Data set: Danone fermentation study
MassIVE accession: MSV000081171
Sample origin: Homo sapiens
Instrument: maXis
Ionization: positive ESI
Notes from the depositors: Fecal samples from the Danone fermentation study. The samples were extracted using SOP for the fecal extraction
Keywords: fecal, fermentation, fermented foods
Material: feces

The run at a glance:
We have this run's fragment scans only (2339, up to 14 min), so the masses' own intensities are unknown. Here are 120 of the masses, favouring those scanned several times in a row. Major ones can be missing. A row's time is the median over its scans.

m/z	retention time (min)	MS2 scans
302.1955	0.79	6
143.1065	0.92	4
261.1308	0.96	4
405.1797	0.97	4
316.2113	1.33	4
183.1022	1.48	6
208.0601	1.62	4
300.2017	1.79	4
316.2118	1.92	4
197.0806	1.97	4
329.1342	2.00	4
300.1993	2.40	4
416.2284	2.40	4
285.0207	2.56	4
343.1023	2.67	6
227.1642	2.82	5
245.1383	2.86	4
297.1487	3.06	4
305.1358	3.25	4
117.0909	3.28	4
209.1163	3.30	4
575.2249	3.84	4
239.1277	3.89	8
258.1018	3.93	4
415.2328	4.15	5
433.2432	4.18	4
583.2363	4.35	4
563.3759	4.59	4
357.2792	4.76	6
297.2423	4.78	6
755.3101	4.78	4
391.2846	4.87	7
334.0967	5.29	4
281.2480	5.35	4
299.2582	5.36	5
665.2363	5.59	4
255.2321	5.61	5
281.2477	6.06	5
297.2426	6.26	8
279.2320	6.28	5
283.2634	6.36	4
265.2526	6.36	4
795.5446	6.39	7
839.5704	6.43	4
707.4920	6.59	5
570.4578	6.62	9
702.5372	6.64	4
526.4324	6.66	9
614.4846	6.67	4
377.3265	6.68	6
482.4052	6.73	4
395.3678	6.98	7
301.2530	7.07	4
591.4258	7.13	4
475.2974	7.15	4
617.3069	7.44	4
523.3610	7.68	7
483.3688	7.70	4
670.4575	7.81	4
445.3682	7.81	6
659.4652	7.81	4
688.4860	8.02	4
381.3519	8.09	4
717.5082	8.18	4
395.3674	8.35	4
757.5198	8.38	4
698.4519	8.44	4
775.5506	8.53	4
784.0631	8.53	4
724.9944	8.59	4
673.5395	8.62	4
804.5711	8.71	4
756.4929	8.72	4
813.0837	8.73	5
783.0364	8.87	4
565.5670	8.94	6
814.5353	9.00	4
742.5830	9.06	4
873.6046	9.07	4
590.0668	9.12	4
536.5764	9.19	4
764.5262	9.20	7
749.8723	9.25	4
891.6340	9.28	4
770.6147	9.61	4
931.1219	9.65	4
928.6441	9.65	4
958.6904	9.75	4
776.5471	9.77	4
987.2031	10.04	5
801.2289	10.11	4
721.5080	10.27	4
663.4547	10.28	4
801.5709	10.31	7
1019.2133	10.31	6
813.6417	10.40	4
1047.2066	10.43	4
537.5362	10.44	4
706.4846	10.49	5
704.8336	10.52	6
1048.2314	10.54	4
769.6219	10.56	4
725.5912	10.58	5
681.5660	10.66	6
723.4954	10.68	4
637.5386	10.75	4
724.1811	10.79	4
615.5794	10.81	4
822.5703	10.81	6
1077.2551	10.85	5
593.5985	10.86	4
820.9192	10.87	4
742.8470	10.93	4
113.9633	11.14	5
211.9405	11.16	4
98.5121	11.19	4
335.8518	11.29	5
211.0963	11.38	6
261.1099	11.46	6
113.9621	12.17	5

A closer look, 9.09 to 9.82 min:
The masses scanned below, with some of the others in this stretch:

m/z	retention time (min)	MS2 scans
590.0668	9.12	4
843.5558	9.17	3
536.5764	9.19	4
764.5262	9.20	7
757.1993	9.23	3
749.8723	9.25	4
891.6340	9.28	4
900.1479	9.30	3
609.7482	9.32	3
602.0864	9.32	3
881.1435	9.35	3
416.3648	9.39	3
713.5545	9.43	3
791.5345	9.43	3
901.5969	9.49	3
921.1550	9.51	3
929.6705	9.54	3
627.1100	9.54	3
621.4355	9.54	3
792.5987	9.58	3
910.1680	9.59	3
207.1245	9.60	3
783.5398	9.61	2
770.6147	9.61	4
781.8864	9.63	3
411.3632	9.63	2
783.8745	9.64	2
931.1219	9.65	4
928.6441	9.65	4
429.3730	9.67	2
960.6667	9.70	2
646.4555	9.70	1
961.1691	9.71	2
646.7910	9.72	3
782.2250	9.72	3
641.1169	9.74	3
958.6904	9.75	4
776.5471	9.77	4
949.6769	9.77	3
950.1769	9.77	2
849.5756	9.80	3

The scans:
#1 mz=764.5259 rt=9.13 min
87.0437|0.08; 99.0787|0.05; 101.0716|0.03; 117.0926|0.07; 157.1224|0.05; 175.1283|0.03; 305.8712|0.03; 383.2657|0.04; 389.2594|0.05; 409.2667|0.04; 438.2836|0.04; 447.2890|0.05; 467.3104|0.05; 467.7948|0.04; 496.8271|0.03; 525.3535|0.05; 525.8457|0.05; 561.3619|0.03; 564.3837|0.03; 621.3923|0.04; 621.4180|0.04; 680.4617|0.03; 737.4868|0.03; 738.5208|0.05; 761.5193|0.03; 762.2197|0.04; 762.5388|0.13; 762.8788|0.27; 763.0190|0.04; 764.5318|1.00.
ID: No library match. Formula: undetermined. By mass alone: 157.1224 C9H17O2+, 87.0437 C4H7O2+.

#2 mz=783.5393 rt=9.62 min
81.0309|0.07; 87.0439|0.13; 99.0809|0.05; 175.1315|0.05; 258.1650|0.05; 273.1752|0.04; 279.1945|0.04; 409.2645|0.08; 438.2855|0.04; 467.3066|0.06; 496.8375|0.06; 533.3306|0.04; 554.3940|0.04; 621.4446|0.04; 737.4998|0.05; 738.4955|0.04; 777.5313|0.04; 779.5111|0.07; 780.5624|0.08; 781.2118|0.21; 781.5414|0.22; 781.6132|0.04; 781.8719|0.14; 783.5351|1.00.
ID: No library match. Formula: undetermined. By mass alone: 99.0809 C6H11O+, 87.0439 C4H7O2+.

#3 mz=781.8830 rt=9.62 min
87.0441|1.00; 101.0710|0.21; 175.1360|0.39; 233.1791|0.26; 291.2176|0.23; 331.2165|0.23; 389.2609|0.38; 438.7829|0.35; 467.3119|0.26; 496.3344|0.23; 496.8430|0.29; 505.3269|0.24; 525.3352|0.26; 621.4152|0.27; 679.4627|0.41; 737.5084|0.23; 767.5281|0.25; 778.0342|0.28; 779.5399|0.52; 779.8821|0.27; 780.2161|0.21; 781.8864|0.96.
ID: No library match. Formula: undetermined. By mass alone: 101.0710 C4H9N2O+, 87.0441 C4H7O2+.

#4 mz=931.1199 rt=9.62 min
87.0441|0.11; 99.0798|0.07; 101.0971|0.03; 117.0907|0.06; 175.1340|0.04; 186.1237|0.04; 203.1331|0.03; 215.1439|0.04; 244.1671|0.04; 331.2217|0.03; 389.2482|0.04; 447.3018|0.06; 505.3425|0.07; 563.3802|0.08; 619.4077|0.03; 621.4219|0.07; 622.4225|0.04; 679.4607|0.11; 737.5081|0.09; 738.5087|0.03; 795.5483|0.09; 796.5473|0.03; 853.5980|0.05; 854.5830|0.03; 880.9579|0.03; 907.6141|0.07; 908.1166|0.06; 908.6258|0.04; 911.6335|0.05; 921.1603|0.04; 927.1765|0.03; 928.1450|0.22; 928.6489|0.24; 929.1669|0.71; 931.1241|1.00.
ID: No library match. Formula: undetermined. By mass alone: 117.0907 C6H13O2+, 87.0441 C4H7O2+.

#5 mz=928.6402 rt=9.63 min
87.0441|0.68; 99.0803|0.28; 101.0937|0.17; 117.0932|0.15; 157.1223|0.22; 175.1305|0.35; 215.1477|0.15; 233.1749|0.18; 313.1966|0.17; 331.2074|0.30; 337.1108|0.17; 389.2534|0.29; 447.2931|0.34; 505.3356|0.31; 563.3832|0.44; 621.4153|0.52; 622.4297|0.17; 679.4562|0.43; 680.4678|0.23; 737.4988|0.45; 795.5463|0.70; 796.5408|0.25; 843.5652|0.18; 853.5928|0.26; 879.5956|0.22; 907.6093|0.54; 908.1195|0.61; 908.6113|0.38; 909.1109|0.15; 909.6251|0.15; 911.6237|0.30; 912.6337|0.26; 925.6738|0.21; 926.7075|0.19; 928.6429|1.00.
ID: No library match. Formula: undetermined. By mass alone: 157.1223 C9H17O2+, 99.0803 C6H11O+, 87.0441 C4H7O2+.

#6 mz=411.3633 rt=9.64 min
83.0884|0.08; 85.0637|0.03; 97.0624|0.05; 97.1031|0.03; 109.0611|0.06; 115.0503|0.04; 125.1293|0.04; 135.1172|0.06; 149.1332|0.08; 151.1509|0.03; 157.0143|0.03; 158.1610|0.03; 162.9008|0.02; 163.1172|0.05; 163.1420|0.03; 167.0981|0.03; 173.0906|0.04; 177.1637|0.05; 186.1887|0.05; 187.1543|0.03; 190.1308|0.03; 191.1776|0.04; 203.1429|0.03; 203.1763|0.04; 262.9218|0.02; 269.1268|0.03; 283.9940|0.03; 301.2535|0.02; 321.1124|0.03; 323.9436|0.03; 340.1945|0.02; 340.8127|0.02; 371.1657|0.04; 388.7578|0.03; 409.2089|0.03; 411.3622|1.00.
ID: Best ion formula, uncertain: C29H47O+. This scan alone may not settle the call.

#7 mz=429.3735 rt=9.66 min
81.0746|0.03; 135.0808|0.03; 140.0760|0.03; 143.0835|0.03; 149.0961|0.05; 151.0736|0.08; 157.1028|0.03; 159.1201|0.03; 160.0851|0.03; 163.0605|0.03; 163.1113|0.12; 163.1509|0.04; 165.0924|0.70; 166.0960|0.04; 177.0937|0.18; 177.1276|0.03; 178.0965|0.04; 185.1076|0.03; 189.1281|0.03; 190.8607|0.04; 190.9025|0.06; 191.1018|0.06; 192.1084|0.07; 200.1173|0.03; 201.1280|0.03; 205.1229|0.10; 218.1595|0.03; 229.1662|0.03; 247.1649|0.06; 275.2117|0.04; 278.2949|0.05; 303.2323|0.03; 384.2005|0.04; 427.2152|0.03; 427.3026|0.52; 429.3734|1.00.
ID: The ion is C29H49O2+. This scan alone may not settle the call.

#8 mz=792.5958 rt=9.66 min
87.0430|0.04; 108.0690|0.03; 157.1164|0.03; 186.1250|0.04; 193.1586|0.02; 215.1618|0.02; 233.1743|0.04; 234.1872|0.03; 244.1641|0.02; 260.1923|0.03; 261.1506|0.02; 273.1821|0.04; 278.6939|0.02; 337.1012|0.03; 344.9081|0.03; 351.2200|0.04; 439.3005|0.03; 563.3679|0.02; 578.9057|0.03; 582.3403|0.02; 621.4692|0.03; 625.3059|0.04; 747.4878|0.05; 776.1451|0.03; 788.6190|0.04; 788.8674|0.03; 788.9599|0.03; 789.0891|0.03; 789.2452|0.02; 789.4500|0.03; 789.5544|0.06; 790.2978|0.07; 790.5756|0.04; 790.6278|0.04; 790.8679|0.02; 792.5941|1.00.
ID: The ion is C44H83NNaO9+. Another ion of the same compound would help confirm this.

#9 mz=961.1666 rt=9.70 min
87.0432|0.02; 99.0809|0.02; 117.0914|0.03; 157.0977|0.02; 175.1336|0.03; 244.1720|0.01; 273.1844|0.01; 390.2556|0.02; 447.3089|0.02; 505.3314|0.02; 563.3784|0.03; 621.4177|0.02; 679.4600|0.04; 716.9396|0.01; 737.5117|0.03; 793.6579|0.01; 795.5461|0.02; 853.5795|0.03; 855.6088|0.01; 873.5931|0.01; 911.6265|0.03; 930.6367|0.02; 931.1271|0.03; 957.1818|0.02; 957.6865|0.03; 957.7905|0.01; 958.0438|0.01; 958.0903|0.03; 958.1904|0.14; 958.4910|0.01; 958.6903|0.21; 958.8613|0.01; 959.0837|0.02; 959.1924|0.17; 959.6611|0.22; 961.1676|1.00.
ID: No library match. Formula: undetermined. By mass alone: 117.0914 C6H13O2+, 99.0809 C6H11O+, 87.0432 C4H7O2+.

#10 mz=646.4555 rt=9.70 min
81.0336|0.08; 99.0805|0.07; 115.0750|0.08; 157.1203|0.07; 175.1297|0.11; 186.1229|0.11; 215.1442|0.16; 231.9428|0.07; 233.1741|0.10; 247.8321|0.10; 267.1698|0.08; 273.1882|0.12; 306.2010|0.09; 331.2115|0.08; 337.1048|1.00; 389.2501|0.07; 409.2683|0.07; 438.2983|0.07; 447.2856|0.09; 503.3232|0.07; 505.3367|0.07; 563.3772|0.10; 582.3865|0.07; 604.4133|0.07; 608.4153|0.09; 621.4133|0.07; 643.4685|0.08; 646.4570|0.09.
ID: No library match. Formula: undetermined. By mass alone: 115.0750 C6H11O2+, 99.0805 C6H11O+, 81.0336 C5H5O+.

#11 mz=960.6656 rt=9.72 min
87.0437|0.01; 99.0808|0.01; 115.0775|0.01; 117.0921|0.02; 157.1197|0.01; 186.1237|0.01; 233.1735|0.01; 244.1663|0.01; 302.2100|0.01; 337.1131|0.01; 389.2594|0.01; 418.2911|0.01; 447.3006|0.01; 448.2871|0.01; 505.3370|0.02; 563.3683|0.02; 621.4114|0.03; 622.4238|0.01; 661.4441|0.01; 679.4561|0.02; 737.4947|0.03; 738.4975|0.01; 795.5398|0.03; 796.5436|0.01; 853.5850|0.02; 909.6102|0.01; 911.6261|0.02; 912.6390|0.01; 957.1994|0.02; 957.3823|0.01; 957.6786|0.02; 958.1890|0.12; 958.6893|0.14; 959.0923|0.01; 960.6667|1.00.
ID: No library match. Formula: undetermined. By mass alone: 99.0808 C6H11O+, 87.0437 C4H7O2+.

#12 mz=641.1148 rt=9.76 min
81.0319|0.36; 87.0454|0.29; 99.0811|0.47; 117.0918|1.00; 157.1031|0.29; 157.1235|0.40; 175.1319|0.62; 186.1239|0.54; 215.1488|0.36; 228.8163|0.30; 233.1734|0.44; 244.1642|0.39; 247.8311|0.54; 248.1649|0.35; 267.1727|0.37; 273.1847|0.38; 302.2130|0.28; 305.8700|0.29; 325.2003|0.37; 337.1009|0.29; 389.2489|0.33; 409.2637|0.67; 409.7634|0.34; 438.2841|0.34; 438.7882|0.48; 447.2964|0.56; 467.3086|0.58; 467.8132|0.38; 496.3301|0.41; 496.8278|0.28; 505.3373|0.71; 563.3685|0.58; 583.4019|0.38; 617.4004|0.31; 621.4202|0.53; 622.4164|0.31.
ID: Best ion formula, uncertain: C30H25O16+. This scan alone may not settle the call. Much of the strong signal is not assigned to this ion.

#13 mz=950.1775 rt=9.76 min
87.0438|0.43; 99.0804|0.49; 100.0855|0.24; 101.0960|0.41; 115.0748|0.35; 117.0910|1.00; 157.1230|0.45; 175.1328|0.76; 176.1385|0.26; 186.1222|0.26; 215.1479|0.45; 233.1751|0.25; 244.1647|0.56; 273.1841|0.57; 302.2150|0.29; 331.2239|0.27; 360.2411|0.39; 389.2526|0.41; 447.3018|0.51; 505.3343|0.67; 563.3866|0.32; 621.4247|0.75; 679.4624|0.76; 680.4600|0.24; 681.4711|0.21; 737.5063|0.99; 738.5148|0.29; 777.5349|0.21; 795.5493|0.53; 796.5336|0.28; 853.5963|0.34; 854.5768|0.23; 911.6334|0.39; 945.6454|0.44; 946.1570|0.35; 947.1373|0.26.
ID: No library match. Formula: undetermined. By mass alone: 117.0910 C6H13O2+, 101.0960 C6H13O+, 99.0804 C6H11O+, 87.0438 C4H7O2+.

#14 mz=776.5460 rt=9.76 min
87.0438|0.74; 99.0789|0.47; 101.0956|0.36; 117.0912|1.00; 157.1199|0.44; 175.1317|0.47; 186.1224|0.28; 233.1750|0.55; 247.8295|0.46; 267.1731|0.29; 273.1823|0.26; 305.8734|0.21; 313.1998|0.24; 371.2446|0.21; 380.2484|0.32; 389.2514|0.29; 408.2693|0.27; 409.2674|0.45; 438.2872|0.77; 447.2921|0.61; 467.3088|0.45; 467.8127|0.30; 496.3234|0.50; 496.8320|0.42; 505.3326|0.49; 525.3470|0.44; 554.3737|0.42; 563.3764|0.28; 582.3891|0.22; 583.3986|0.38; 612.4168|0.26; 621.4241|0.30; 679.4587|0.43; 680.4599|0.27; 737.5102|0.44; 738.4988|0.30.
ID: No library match. Formula: undetermined. By mass alone: 117.0912 C6H13O2+, 87.0438 C4H7O2+.

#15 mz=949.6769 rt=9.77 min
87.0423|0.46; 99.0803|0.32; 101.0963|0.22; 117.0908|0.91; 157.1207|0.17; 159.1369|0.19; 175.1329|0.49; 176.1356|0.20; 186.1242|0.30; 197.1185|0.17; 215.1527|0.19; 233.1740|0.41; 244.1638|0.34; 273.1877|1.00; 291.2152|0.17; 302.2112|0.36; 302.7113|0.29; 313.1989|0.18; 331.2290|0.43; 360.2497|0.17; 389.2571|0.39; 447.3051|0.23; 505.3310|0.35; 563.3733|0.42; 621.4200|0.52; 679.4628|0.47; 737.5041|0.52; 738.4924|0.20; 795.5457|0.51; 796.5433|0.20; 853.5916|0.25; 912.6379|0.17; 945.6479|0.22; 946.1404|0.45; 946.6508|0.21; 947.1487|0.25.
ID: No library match. Formula: undetermined. By mass alone: 117.0908 C6H13O2+, 101.0963 C6H13O+, 99.0803 C6H11O+.

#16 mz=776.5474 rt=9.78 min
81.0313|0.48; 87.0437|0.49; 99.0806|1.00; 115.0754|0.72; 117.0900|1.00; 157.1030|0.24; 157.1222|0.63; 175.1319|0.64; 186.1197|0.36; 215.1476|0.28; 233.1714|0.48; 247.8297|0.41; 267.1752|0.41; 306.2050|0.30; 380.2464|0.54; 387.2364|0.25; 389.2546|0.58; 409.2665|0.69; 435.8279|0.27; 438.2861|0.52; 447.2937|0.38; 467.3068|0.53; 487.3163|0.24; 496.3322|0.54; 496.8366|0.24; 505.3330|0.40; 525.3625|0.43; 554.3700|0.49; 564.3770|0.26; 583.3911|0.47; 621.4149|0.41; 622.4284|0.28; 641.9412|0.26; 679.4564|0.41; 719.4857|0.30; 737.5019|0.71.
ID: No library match. Formula: undetermined. By mass alone: 157.1222 C9H17O2+, 115.0754 C6H11O2+, 99.0806 C6H11O+, 87.0437 C4H7O2+.

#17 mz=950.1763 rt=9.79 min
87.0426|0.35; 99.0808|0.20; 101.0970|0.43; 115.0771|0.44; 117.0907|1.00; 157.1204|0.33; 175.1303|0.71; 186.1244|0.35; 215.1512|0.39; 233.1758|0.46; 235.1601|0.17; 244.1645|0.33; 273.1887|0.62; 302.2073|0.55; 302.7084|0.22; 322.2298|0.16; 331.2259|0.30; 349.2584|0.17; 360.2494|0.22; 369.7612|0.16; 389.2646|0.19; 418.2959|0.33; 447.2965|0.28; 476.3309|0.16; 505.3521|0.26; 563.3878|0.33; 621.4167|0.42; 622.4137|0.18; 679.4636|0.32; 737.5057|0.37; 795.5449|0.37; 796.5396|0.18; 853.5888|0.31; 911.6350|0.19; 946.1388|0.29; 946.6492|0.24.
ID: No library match. Formula: undetermined. By mass alone: 117.0907 C6H13O2+, 99.0808 C6H11O+.

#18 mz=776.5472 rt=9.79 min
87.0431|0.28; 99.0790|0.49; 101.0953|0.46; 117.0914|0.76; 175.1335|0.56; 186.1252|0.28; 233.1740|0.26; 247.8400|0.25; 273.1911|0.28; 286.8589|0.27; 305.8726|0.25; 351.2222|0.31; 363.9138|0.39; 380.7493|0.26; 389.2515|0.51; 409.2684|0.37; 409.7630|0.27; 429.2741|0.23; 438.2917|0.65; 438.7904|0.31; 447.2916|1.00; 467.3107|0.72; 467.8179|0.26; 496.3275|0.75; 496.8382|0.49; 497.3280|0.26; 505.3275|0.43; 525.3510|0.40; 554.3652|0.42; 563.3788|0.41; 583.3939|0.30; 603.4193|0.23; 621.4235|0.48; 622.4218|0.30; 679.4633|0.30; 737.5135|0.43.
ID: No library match. Formula: undetermined. By mass alone: 117.0914 C6H13O2+, 87.0431 C4H7O2+.

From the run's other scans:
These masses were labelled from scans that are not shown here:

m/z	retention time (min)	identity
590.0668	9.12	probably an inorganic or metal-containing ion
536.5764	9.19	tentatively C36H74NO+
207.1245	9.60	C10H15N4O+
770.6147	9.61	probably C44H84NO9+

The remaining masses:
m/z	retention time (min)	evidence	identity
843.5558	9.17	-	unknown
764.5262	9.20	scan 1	unknown
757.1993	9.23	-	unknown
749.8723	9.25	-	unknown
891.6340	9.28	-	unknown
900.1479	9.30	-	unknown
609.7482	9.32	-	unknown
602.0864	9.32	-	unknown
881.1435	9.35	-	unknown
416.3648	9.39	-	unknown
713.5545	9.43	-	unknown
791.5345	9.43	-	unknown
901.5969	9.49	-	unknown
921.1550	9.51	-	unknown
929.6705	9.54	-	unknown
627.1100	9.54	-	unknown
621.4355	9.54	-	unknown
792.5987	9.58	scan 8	probably C44H83NNaO9+
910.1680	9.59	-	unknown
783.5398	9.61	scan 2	unknown
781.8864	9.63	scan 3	unknown
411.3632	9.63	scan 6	tentatively C29H47O+
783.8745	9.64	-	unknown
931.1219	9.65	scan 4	unknown
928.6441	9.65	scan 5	unknown
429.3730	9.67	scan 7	probably C29H49O2+
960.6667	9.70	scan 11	unknown
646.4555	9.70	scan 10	unknown
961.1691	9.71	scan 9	unknown
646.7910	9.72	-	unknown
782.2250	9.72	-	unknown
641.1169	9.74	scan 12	tentatively C30H25O16+ (the spectrum may be mixed)
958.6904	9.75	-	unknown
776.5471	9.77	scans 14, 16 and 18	unknown
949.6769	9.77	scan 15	unknown
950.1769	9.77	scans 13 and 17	unknown
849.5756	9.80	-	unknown